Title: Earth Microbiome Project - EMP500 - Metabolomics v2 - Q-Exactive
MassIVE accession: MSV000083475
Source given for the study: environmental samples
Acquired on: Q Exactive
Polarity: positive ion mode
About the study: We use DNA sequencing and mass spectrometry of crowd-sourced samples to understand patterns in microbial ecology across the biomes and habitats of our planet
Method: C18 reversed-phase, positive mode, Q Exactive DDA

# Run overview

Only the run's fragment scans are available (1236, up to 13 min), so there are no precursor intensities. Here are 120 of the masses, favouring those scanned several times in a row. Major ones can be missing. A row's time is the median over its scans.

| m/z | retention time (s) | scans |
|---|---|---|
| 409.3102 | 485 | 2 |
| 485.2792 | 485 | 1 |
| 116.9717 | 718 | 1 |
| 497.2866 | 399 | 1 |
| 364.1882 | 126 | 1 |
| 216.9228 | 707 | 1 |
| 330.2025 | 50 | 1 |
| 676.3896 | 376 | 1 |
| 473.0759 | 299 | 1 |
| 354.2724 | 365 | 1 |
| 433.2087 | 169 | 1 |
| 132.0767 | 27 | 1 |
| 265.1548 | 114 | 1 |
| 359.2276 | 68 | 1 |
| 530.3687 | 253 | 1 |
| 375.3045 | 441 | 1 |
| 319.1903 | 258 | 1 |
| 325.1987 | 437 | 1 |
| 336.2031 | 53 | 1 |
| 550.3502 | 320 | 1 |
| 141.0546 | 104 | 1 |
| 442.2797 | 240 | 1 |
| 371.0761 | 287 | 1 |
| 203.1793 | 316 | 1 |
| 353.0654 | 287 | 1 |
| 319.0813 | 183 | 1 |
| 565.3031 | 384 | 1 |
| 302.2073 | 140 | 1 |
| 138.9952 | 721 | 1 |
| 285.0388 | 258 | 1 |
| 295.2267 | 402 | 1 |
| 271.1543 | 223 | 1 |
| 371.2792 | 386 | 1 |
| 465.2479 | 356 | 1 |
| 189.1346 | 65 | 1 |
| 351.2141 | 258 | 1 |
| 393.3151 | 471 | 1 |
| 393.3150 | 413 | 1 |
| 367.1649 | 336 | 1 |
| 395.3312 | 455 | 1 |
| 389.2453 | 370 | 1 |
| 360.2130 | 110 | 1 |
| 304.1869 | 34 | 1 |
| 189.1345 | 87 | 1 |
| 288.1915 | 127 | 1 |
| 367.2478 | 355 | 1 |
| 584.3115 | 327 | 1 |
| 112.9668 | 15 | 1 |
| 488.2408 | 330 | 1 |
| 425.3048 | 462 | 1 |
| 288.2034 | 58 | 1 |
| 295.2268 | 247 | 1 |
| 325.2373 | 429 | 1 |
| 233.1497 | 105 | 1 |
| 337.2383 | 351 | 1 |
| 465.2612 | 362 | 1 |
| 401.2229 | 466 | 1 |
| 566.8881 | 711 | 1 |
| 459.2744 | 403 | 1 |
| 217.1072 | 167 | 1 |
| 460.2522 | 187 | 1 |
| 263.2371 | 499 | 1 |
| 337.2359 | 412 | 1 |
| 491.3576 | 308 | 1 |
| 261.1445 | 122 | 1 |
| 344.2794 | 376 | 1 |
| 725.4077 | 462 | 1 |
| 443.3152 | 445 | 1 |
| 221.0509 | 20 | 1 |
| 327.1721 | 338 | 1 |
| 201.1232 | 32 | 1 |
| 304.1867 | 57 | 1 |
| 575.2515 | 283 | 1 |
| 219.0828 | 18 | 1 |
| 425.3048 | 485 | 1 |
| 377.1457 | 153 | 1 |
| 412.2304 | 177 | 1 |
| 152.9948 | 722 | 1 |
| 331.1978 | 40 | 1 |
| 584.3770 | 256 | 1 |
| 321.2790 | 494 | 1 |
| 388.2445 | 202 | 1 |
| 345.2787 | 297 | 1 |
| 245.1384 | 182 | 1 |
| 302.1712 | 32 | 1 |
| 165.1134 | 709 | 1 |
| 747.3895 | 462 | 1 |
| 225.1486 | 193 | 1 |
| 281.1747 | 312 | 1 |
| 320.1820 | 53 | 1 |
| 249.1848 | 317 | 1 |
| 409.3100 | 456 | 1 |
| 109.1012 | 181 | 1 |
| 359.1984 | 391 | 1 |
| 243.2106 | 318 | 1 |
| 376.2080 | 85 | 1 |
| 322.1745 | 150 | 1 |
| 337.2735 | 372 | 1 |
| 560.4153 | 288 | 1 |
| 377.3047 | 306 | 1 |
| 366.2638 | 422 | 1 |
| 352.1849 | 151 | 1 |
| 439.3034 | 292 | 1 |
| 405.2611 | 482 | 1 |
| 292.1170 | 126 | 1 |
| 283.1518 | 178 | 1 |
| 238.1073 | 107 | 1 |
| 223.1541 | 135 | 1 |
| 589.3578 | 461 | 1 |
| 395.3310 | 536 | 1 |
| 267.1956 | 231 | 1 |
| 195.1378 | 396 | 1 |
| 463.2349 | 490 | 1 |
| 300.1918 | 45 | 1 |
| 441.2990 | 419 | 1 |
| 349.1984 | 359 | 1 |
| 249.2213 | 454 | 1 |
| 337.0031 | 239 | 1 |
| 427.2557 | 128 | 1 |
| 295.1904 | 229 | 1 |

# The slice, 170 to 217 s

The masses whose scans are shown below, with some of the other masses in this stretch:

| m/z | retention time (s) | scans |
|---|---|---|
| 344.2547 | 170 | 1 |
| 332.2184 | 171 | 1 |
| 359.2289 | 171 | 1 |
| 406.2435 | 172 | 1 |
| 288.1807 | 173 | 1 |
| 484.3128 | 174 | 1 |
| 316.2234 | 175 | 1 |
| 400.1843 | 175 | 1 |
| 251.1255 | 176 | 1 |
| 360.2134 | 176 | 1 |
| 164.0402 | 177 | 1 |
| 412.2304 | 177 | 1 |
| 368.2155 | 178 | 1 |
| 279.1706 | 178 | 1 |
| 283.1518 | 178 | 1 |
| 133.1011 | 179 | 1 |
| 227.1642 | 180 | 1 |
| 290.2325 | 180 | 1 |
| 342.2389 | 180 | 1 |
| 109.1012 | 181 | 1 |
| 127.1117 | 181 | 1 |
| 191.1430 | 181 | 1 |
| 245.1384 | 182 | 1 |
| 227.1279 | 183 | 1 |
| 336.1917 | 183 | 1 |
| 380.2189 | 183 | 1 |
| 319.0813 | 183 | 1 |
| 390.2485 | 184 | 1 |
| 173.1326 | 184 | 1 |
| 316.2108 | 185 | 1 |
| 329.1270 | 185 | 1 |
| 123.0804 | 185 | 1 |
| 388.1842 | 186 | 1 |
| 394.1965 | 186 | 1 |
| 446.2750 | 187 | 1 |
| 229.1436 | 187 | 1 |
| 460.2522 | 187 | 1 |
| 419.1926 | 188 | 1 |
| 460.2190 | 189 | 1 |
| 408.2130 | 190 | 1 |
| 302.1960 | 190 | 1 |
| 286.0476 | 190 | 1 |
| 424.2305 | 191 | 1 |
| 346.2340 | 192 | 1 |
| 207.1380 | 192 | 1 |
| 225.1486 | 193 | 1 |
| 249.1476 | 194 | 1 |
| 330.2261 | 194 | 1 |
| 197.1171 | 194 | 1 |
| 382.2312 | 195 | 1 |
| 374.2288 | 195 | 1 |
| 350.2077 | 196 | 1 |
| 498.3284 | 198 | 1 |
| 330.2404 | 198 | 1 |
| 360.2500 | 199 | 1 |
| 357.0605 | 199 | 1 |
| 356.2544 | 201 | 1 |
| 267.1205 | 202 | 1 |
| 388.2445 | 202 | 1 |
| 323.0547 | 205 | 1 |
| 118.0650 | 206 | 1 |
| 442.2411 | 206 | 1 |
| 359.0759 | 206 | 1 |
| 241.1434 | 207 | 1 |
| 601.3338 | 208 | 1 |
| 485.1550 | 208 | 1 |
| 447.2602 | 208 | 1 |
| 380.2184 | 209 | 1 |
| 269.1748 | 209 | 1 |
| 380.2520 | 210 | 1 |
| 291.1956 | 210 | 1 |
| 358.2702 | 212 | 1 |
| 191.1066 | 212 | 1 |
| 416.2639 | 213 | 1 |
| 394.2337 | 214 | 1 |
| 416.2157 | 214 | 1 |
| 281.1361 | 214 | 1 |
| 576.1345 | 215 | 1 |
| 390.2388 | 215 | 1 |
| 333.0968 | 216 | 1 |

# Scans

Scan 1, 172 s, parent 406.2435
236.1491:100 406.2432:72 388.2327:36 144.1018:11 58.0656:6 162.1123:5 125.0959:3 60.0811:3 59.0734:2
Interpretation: Likely formula C19H35NO8 ([M+H]+, ion C19H36NO8+). Likely class: Fatty Acyls.
Peaks: 406.2432 precursor; 388.2327 C19H34NO7+ loss of H2O; 236.1491 C10H22NO5+; 162.1123 C7H16NO3+; 144.1018 C7H14NO2+; 58.0656 C3H8N+

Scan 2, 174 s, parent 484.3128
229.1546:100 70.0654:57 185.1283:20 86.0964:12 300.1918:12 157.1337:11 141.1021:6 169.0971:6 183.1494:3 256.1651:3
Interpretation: Likely formula C23H41N5O6 ([M+H]+, ion C23H42N5O6+). Likely class: Polypeptides.
Peaks: 300.1918 C14H26N3O4+; 229.1546 C11H21N2O3+; 185.1283 C9H17N2O2+; 169.0971 C8H13N2O2+; 157.1337 C8H17N2O+; 141.1021 C7H13N2O+; 86.0964 C5H12N+; 70.0654 C4H8N+

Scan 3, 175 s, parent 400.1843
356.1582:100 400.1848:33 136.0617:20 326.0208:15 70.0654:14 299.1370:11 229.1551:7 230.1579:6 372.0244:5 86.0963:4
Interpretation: Ion formula probably C19H27N3NaO5+.
Peaks: 400.1848 precursor; 356.1582 C17H23N3NaO4+ loss of C2H4O; 299.1370 C15H20N2NaO3+; 229.1551 C11H21N2O3+; 86.0963 C5H12N+; 70.0654 C4H8N+

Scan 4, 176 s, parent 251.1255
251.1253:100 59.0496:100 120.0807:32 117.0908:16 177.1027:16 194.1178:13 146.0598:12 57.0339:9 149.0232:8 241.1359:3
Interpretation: Small ions: 120.0807 C8H10N+, 117.0908 C6H13O2+, 59.0496 C3H7O+, 57.0339 C3H5O+. Often a marker: 120.0807 (phenylalanine immonium); isomers are possible. No formula scored well. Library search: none.

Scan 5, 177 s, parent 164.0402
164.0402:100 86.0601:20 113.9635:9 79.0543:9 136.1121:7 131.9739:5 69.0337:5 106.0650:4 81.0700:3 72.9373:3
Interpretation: No formula scored well. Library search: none.

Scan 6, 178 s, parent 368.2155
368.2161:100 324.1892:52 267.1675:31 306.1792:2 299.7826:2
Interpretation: Likely formula C16H31N3O5 ([M+Na]+, ion C16H31N3NaO5+).
Ranked candidates for C16H31N3O5 [M+Na]+: Thr-Leu-Leu, CC(C)CC(NC(=O)C(CC(C)C)NC(=O)C(N)C(C)O)C(=O)O 0.24; none of these 0.76
Peaks: 368.2161 precursor; 324.1892 C14H27N3NaO4+ loss of C2H4O; 267.1675 C12H24N2NaO3+

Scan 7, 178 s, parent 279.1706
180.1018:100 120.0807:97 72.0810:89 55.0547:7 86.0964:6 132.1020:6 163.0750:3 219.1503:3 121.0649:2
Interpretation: Tentatively COC(=O)C(Cc1ccccc1)NC(=O)C(N)C(C)C or a related isomer (C15H22N2O3, [M+H]+). Likely class: Carboxylic acids and derivatives.
Peaks: 180.1018 C10H14NO2+ loss of C5H9NO; 132.1020 C6H14NO2+; 120.0807 C8H10N+; 86.0964 C5H12N+; 72.0810 C4H10N+; 55.0547 C4H7+

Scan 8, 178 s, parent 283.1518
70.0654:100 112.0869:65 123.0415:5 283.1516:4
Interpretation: Small ions: 112.0869 C5H10N3+, 70.0654 C4H8N+. Often a marker: 70.0654 (proline immonium); isomers are possible. Ranked ion formulas (unconfirmed): C11H19N6O3+, score 0.11. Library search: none.

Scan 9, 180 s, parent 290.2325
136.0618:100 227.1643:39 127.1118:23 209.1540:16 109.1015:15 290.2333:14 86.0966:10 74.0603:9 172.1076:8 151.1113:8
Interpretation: Ion formula probably C15H32NO4+.
Peaks: 290.2333 precursor; 227.1643 C13H23O3+; 209.1540 C13H21O2+; 151.1113 C10H15O+; 127.1118 C8H15O+; 109.1015 C8H13+

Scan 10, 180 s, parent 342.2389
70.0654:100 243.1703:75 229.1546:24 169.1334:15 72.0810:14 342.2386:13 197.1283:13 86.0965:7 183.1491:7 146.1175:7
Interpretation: Likely formula C17H31N3O4 ([M+H]+, ion C17H32N3O4+).
Peaks: 342.2386 precursor; 243.1703 C12H23N2O3+ loss of C5H9NO; 229.1546 C11H21N2O3+; 197.1283 C10H17N2O2+; 183.1491 C10H19N2O+; 169.1334 C9H17N2O+; 146.1175 C7H16NO2+; 86.0965 C5H12N+; 72.0810 C4H10N+; 70.0654 C4H8N+

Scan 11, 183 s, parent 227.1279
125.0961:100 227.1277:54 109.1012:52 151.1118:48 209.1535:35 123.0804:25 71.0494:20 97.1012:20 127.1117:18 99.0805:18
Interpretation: Small ions: 151.1118 C10H15O+, 127.1117 C8H15O+, 125.0961 C8H13O+, 123.0804 C8H11O+, 109.1012 C8H13+, 99.0805 C6H11O+, 97.1012 C7H13+, 71.0494 C4H7O+. No formula scored well. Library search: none.

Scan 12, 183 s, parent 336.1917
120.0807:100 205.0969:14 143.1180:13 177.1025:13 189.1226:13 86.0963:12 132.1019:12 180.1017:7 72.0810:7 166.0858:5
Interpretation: Tentatively Gly-Leu-Phe, CC(C)CC(NC(=O)CN)C(=O)NC(Cc1ccccc1)C(=O)O or a related isomer (C17H25N3O4, [M+H]+).
Ranked candidates for C17H25N3O4 [M+H]+: Gly-Leu-Phe, CC(C)CC(NC(=O)CN)C(=O)NC(Cc1ccccc1)C(=O)O 0.29; Gly-Phe-Leu, CC(C)CC(NC(=O)C(Cc1ccccc1)NC(=O)CN)C(=O)O 0.05; Gly-Phe-Ile, CCC(C)C(NC(=O)C(Cc1ccccc1)NC(=O)CN)C(=O)O 0.05; Gly-Ile-Phe, CCC(C)C(NC(=O)CN)C(=O)NC(Cc1ccccc1)C(=O)O 0.05; none of these 0.56
Peaks: 205.0969 C11H13N2O2+; 189.1226 C8H17N2O3+; 180.1017 C10H14NO2+; 177.1025 C10H13N2O+; 166.0858 C9H12NO2+; 143.1180 C7H15N2O+; 132.1019 C6H14NO2+; 120.0807 C8H10N+; 86.0963 C5H12N+; 72.0810 C4H10N+

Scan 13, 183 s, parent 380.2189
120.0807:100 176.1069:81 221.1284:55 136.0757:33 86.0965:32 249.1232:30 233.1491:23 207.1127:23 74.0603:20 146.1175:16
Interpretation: Tentatively Phe-Leu-Thr, CC(C)CC(NC(=O)C(N)Cc1ccccc1)C(=O)NC(C(=O)O)C(C)O or a related isomer (C19H29N3O5, [M+H]+).
Peaks: 249.1232 C13H17N2O3+; 233.1491 C10H21N2O4+; 221.1284 C12H17N2O2+; 207.1127 C11H15N2O2+; 176.1069 C11H14NO+; 146.1175 C7H16NO2+; 136.0757 C8H10NO+; 120.0807 C8H10N+; 86.0965 C5H12N+; 74.0603 C3H8NO+

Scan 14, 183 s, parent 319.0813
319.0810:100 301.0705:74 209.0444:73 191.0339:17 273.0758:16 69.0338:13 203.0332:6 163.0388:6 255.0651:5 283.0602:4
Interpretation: Ion formula C16H15O7+; adduct and structure open.
Peaks: 319.0810 precursor; 301.0705 C16H13O6+ loss of H2O; 283.0602 C16H11O5+ loss of 2 H2O; 273.0758 C15H13O5+ loss of CH2O2; 255.0651 C15H11O4+ loss of CH2O2 + H2O; 209.0444 C10H9O5+; 203.0332 C11H7O4+; 191.0339 C10H7O4+; 163.0388 C9H7O3+; 69.0338 C4H5O+

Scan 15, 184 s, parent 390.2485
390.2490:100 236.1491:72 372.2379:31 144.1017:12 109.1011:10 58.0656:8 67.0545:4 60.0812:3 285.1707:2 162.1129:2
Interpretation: Ion formula probably C19H36NO7+. This ion alone may not settle the call.
Peaks: 390.2490 precursor; 372.2379 C19H34NO6+ loss of H2O; 236.1491 C10H22NO5+; 144.1017 C7H14NO2+; 109.1011 C8H13+; 67.0545 C5H7+; 58.0656 C3H8N+

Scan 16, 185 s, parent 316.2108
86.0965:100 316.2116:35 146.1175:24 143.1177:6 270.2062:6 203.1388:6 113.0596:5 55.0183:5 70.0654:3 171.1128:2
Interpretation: Ion formula probably C16H30NO5+. A better scan would help confirm this.
Ranked candidates for C16H29NO5 [M+H]+: CC(C)CC(NC(=O)CCCCCCCCC(=O)O)C(=O)O (in silico) 0.07; CCC(C)C(NC(=O)CCCCCCCCC(=O)O)C(=O)O (in silico) 0.04; none of these 0.89
Peaks: 316.2116 precursor; 270.2062 C15H28NO3+ loss of CH2O2; 146.1175 C7H16NO2+; 113.0596 C6H9O2+; 86.0965 C5H12N+; 55.0183 C3H3O+

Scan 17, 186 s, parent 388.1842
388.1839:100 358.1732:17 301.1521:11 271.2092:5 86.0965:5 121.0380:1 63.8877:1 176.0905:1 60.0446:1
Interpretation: Likely formula C18H27N3O5 ([M+Na]+, ion C18H27N3NaO5+). Likely class: Polypeptides.
Peaks: 388.1839 precursor; 358.1732 C17H25N3NaO4+ loss of CH2O; 301.1521 C15H22N2NaO3+ loss of C3H5NO2; 121.0380 C4H6N2NaO+; 86.0965 C5H12N+; 60.0446 C2H6NO+

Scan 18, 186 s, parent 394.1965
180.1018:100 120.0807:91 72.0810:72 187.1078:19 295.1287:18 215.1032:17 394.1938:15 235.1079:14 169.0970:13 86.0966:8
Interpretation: Likely formula C19H27N3O6 ([M+H]+, ion C19H28N3O6+). A better scan would help confirm this.
Ranked candidates for C19H27N3O6 [M+H]+: Asp-Phe-Ile, CCC(C)C(NC(=O)C(Cc1ccccc1)NC(=O)C(N)CC(=O)O)C(=O)O 0.11; Asp-Ile-Phe, CCC(C)C(NC(=O)C(N)CC(=O)O)C(=O)NC(Cc1ccccc1)C(=O)O 0.03; none of these 0.86
Peaks: 394.1938 precursor; 295.1287 C14H19N2O5+ loss of C5H9NO; 235.1079 C12H15N2O3+; 215.1032 C9H15N2O4+; 187.1078 C8H15N2O3+; 180.1018 C10H14NO2+; 169.0970 C8H13N2O2+; 120.0807 C8H10N+; 86.0966 C5H12N+; 72.0810 C4H10N+

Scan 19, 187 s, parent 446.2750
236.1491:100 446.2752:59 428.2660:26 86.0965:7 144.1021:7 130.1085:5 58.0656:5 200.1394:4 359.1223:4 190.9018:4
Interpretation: Small ions: 144.1021 C7H14NO2+, 86.0965 C5H12N+. No formula scored well. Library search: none.

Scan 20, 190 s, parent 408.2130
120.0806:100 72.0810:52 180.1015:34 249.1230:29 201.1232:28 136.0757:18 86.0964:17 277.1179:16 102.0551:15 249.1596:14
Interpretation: Likely formula C20H29N3O6 ([M+H]+, ion C20H30N3O6+). Likely class: Polypeptides.
Peaks: 277.1179 C14H17N2O4+; 249.1596 C14H21N2O2+; 249.1230 C13H17N2O3+; 201.1232 C9H17N2O3+; 180.1015 C10H14NO2+; 136.0757 C8H10NO+; 120.0806 C8H10N+; 102.0551 C4H8NO2+; 86.0964 C5H12N+; 72.0810 C4H10N+

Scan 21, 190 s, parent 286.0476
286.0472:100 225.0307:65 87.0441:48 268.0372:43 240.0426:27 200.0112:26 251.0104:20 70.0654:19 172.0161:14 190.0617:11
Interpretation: Likely formula C12H12ClNO5 ([M+H]+, ion C12H13ClNO5+).
Ranked candidates for C12H12ClNO5 [M+H]+: COc1cc(OC)c(C2=NOC(C(=O)O)C2)cc1Cl 0.13; none of these 0.87
Peaks: 286.0472 precursor; 268.0372 C12H11ClNO4+ loss of H2O; 251.0104 C12H8ClO4+ loss of H2O + NH3; 240.0426 C11H11ClNO3+ loss of CH2O2; 225.0307 C11H10ClO3+ loss of CH3NO2; 200.0112 C8H7ClNO3+ loss of C4H6O2; 190.0617 C11H10O3+•; 172.0161 C7H7ClNO2+; 87.0441 C4H7O2+; 70.0654 C4H8N+

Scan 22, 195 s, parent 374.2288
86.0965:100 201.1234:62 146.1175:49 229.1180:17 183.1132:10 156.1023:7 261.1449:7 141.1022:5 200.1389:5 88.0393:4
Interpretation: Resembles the [M+H]+ spectrum of H-Leu-Ile-OH (CCC(C)C(NC(=O)C(N)CC(C)C)C(=O)O, m/z 245.1860); the precursor differs by +C5H7NO3. Likely C17H31N3O6, observed as [M+H]+. The formula is firmer than the structure.
Peaks: 261.1449 C11H21N2O5+; 201.1234 C9H17N2O3+; 146.1175 C7H16NO2+; 86.0965 C5H12N+

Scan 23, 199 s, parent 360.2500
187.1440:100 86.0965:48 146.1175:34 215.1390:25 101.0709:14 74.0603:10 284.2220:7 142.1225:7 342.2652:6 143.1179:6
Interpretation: Likely formula C17H33N3O5 ([M+H]+, ion C17H34N3O5+). Likely class: Polypeptides.
Peaks: 284.2220 C16H30NO3+ loss of CH4N2O2; 215.1390 C10H19N2O3+; 187.1440 C9H19N2O2+; 146.1175 C7H16NO2+; 143.1179 C7H15N2O+; 142.1225 C8H16NO+; 101.0709 C4H9N2O+; 86.0965 C5H12N+; 74.0603 C3H8NO+

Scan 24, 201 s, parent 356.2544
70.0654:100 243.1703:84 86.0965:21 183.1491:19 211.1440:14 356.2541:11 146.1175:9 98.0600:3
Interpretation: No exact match. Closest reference: diprotin A, CCC(C)C(N)C(=O)N1CCCC1C(=O)NC(C(=O)O)C(C)CC ([M+H]+ 342.2387), shifted by +14.0157 (+CH2). Likely C18H33N3O4, observed as [M+H]+. Likely change: one more CH2 (methylated form or homolog).
Peaks: 356.2541 precursor; 243.1703 C12H23N2O3+; 211.1440 C11H19N2O2+; 183.1491 C10H19N2O+; 146.1175 C7H16NO2+; 98.0600 C5H8NO+; 86.0965 C5H12N+; 70.0654 C4H8N+

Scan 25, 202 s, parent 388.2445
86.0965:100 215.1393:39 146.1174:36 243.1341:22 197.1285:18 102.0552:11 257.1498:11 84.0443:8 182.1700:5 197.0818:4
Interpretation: Likely formula C18H33N3O6 ([M+H]+, ion C18H34N3O6+). Likely class: Polypeptides.
Peaks: 257.1498 C12H21N2O4+; 243.1341 C11H19N2O4+; 215.1393 C10H19N2O3+; 197.1285 C10H17N2O2+; 146.1174 C7H16NO2+; 102.0552 C4H8NO2+; 86.0965 C5H12N+; 84.0443 C4H6NO+

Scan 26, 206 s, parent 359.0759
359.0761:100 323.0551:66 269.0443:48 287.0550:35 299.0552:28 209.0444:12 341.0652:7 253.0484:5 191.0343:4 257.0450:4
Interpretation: Likely formula C18H14O8 ([M+H]+, ion C18H15O8+).
Peaks: 359.0761 precursor; 341.0652 C18H13O7+ loss of H2O; 323.0551 C18H11O6+ loss of 2 H2O; 299.0552 C16H11O6+ loss of C2H4O2; 287.0550 C15H11O6+ loss of C3H4O2; 269.0443 C15H9O5+ loss of C3H6O3; 257.0450 C14H9O5+; 209.0444 C10H9O5+; 191.0343 C10H7O4+

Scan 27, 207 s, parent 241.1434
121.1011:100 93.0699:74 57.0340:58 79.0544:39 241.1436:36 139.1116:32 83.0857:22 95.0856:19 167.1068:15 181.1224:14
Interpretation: Ion formula C13H21O4+; adduct and structure open.
Peaks: 241.1436 precursor; 181.1224 C11H17O2+ loss of C2H4O2; 167.1068 C10H15O2+ loss of C3H6O2; 139.1116 C9H15O+; 95.0856 C7H11+; 93.0699 C7H9+; 83.0857 C6H11+; 79.0544 C6H7+; 57.0340 C3H5O+

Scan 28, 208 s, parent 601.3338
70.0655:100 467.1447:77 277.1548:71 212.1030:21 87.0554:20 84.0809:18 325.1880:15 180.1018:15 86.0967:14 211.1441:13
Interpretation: Small ions: 87.0554 C3H7N2O+, 86.0967 C5H12N+, 84.0809 C5H10N+, 70.0655 C4H8N+. Often a marker: 84.0809 (lysine or pipecolate immonium), 70.0655 (proline immonium); isomers are possible. No formula scored well. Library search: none.

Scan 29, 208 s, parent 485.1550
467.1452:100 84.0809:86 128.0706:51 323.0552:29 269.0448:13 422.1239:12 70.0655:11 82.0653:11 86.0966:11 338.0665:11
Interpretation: Mass differences fit H2O to 467.1452. Ranked ion formulas (unconfirmed): C24H25N2O9+, score 0.89. Under C24H25N2O9+: fragments: 467.1452 C24H23N2O8+, 422.1239 C23H20NO7+, 338.0665 C18H12NO6+, 323.0552 C18H11O6+, 269.0448 C15H9O5+, 128.0706 C6H10NO2+, 86.0966 C5H12N+, 84.0809 C5H10N+, 82.0653 C5H8N+, 70.0655 C4H8N+. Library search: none.

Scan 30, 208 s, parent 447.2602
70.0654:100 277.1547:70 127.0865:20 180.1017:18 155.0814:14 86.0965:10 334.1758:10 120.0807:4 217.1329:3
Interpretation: Likely formula C23H34N4O5 ([M+H]+, ion C23H35N4O5+). Likely class: Polypeptides.
Peaks: 334.1758 C17H24N3O4+; 277.1547 C15H21N2O3+; 180.1017 C10H14NO2+; 155.0814 C7H11N2O2+; 127.0865 C6H11N2O+; 86.0965 C5H12N+; 70.0654 C4H8N+

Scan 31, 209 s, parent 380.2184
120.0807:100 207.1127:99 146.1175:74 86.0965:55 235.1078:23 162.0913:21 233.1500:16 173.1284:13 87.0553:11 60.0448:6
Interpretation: Likely formula C19H29N3O5 ([M+H]+, ion C19H30N3O5+).
Ranked candidates for C19H29N3O5 [M+H]+: COC(=O)C(CC(C)C)NC(=O)C(Cc1ccccc1)NC(=O)C(N)CO (in silico) 0.14; CCC(C)C(NC(=O)C(Cc1ccccc1)NC(=O)C(N)CO)C(=O)OC (in silico) 0.09; none of these 0.77
Peaks: 235.1078 C12H15N2O3+; 233.1500 C10H21N2O4+; 207.1127 C11H15N2O2+; 173.1284 C8H17N2O2+; 162.0913 C10H12NO+; 146.1175 C7H16NO2+; 120.0807 C8H10N+; 87.0553 C3H7N2O+; 86.0965 C5H12N+; 60.0448 C2H6NO+

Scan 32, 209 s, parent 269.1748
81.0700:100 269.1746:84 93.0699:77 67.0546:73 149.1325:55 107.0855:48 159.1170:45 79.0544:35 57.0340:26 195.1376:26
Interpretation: Ion formula C15H25O4+; adduct and structure open.
Peaks: 269.1746 precursor; 195.1376 C12H19O2+ loss of C3H6O2; 159.1170 C12H15+; 149.1325 C11H17+; 107.0855 C8H11+; 93.0699 C7H9+; 81.0700 C6H9+; 79.0544 C6H7+; 67.0546 C5H7+; 57.0340 C3H5O+

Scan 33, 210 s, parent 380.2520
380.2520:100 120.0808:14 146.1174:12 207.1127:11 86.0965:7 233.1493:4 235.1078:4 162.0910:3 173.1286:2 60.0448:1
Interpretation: Likely formula C18H35N3O4 ([M+Na]+, ion C18H35N3NaO4+). This ion alone may not settle the call.
Peaks: 380.2520 precursor; 233.1493 C10H21N2O4+; 207.1127 C11H15N2O2+; 173.1286 C8H17N2O2+; 162.0910 C10H12NO+; 146.1174 C7H16NO2+; 120.0808 C8H10N+; 86.0965 C5H12N+; 60.0448 C2H6NO+

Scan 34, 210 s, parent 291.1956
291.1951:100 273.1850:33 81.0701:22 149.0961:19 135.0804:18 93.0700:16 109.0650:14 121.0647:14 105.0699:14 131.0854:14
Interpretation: Ion formula C18H27O3+; adduct and structure open.
Peaks: 291.1951 precursor; 273.1850 C18H25O2+ loss of H2O; 149.0961 C10H13O+; 135.0804 C9H11O+; 131.0854 C10H11+; 121.0647 C8H9O+; 109.0650 C7H9O+; 105.0699 C8H9+; 93.0700 C7H9+; 81.0701 C6H9+

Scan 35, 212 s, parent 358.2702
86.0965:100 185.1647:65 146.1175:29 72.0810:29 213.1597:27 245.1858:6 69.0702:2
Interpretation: Elutes with scan 33, and together they fit one molecule, C18H35N3O4, as [M+Na]+ there and [M+H]+ here. The ion is then C18H36N3O4+.
Peaks: 245.1858 C12H25N2O3+; 213.1597 C11H21N2O2+; 185.1647 C10H21N2O+; 146.1175 C7H16NO2+; 86.0965 C5H12N+; 72.0810 C4H10N+

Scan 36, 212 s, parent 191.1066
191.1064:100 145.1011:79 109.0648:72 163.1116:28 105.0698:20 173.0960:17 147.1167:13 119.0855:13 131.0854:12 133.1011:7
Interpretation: Ion formula C12H15O2+; adduct and structure open.
Peaks: 191.1064 precursor; 173.0960 C12H13O+ loss of H2O; 163.1116 C11H15O+ loss of CO; 147.1167 C11H15+ loss of CO2; 145.1011 C11H13+ loss of CH2O2; 131.0854 C10H11+ loss of C2H4O2; 119.0855 C9H11+ loss of C3H4O2; 109.0648 C7H9O+ loss of C5H6O; 105.0698 C8H9+ loss of C4H6O2

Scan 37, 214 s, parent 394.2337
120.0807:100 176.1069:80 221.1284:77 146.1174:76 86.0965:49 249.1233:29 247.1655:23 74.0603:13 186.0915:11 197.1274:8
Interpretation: Likely formula C20H31N3O5 ([M+H]+, ion C20H32N3O5+). Likely class: Polypeptides.
Ranked candidates for C20H31N3O5 [M+H]+: COC(=O)C(CC(C)C)NC(=O)C(NC(=O)C(N)Cc1ccccc1)C(C)O (in silico) 0.09; CCC(C)C(NC(=O)C(NC(=O)C(N)Cc1ccccc1)C(C)O)C(=O)OC (in silico) 0.05; none of these 0.86
Peaks: 249.1233 C13H17N2O3+; 247.1655 C11H23N2O4+; 221.1284 C12H17N2O2+; 197.1274 C10H17N2O2+; 186.0915 C12H12NO+; 176.1069 C11H14NO+; 146.1174 C7H16NO2+; 120.0807 C8H10N+; 86.0965 C5H12N+; 74.0603 C3H8NO+

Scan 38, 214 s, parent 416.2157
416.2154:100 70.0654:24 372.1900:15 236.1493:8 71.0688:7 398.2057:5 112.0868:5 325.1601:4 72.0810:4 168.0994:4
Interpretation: Comes out with scan 37, and the two masses fit one molecule, C20H31N3O5, as [M+H]+ there and [M+Na]+ here. That would make the ion C20H31N3NaO5+.
Peaks: 416.2154 precursor; 398.2057 C20H29N3NaO4+ loss of H2O; 372.1900 C18H27N3NaO4+ loss of C2H4O; 236.1493 C10H22NO5+; 168.0994 C7H15NNaO2+; 112.0868 C5H10N3+; 72.0810 C4H10N+; 70.0654 C4H8N+

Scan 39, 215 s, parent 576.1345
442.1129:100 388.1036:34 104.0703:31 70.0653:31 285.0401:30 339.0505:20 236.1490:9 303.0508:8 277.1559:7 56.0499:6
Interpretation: Small ions: 104.0703 C4H10NO2+, 70.0653 C4H8N+, 56.0499 C3H6N+. Often a marker: 70.0653 (proline immonium); isomers are possible. No formula scored well. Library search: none.

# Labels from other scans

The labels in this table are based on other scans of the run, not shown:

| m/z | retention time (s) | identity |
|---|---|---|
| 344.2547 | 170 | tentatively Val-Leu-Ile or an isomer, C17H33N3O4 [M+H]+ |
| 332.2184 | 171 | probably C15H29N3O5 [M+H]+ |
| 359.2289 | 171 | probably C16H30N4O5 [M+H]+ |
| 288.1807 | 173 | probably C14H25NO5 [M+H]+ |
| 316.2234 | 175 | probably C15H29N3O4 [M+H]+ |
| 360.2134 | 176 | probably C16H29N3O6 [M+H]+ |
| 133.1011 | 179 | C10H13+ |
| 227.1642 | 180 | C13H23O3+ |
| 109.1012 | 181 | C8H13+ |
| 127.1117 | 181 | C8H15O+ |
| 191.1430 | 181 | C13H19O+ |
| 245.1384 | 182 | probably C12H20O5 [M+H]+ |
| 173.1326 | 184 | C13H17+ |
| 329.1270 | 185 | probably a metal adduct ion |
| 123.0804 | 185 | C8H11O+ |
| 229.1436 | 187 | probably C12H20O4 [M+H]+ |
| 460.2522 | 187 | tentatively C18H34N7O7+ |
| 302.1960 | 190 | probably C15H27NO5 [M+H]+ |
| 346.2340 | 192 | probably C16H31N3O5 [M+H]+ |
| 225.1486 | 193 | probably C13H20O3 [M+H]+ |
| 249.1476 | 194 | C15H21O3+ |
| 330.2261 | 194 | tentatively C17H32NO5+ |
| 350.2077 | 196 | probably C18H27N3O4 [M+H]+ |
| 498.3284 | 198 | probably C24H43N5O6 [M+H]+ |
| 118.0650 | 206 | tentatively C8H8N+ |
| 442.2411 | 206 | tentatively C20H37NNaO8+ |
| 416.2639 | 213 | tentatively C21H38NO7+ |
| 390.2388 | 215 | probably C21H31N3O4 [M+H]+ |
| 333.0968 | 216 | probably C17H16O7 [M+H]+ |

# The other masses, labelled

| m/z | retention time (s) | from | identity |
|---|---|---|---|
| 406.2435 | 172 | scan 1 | probably C19H35NO8 [M+H]+ |
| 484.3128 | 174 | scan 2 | probably C23H41N5O6 [M+H]+ |
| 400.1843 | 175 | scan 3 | tentatively C19H27N3NaO5+ |
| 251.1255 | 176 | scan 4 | not assigned |
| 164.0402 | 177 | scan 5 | not assigned |
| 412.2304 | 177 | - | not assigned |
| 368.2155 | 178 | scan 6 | probably C16H31N3O5 [M+Na]+ |
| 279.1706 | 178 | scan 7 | tentatively COC(=O)C(Cc1ccccc1)NC(=O)C(N)C(C)C or an isomer, C15H22N2O3 [M+H]+ |
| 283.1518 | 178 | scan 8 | not assigned |
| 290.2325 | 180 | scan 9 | tentatively C15H32NO4+ |
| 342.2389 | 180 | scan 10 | probably C17H31N3O4 [M+H]+ |
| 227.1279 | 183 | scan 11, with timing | probably [M+H-H2O]+ of the molecule that gives 245.1384 (C12H20O5) |
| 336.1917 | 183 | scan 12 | tentatively Gly-Leu-Phe or an isomer, C17H25N3O4 [M+H]+ |
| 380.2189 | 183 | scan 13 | tentatively Phe-Leu-Thr or an isomer, C19H29N3O5 [M+H]+ |
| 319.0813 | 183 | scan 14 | C16H15O7+ |
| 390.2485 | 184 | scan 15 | tentatively C19H36NO7+ |
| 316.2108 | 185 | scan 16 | tentatively C16H30NO5+ |
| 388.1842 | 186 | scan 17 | probably C18H27N3O5 [M+Na]+ |
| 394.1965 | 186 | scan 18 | probably C19H27N3O6 [M+H]+ |
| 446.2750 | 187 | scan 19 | not assigned |
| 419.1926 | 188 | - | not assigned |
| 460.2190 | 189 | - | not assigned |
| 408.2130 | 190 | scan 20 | probably C20H29N3O6 [M+H]+ |
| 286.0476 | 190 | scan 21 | probably C12H12ClNO5 [M+H]+ |
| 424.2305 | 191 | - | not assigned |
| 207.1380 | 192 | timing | probably [M+H-H2O]+ of the molecule that gives 225.1486 (C13H20O3) |
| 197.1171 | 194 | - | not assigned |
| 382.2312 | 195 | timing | probably [M+Na]+ of the molecule that gives 360.2500 (C17H33N3O5) |
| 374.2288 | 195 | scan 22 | probably C17H31N3O6 [M+H]+ |
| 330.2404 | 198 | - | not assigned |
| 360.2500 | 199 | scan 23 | probably C17H33N3O5 [M+H]+ |
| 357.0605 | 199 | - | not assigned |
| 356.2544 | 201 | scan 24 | probably C18H33N3O4 [M+H]+ |
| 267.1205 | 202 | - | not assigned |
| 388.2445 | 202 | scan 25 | probably C18H33N3O6 [M+H]+ |
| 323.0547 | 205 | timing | probably [M+H-2H2O]+ of the molecule that gives 359.0759 (C18H14O8) |
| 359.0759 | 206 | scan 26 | probably C18H14O8 [M+H]+ |
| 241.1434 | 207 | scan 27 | C13H21O4+ |
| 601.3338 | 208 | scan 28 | not assigned |
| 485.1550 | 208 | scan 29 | not assigned |
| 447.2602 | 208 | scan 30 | probably C23H34N4O5 [M+H]+ |
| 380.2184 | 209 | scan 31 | probably C19H29N3O5 [M+H]+ |
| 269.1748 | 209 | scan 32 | C15H25O4+ |
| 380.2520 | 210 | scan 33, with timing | probably [M+Na]+ of the molecule that gives 358.2702 (C18H35N3O4) |
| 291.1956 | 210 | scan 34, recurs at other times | C18H27O3+ (perhaps background, or a peak's tail) |
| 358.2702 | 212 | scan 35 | probably C18H35N3O4 [M+H]+ |
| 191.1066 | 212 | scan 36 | C12H15O2+ |
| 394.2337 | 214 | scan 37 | probably C20H31N3O5 [M+H]+ |
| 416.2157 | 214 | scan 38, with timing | probably [M+Na]+ of the molecule that gives 394.2337 (C20H31N3O5) |
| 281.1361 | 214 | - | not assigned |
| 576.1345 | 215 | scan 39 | not assigned |

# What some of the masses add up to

- At 182 s, 2 masses probably come from one molecule, C12H20O5: 245.1384 [M+H]+ and 227.1279 [M+H-H2O]+.
- At 193 s, 2 masses probably come from one molecule, C13H20O3: 225.1486 [M+H]+ and 207.1380 [M+H-H2O]+.
- At 199 s, 2 masses probably come from one molecule, C17H33N3O5: 360.2500 [M+H]+ and 382.2312 [M+Na]+.
- At 206 s, 2 masses probably come from one molecule, C18H14O8: 359.0759 [M+H]+ and 323.0547 [M+H-2H2O]+.
- At 212 s, 2 masses probably come from one molecule, C18H35N3O4: 358.2702 [M+H]+ and 380.2520 [M+Na]+.
- At 214 s, 2 masses probably come from one molecule, C20H31N3O5: 394.2337 [M+H]+ and 416.2157 [M+Na]+.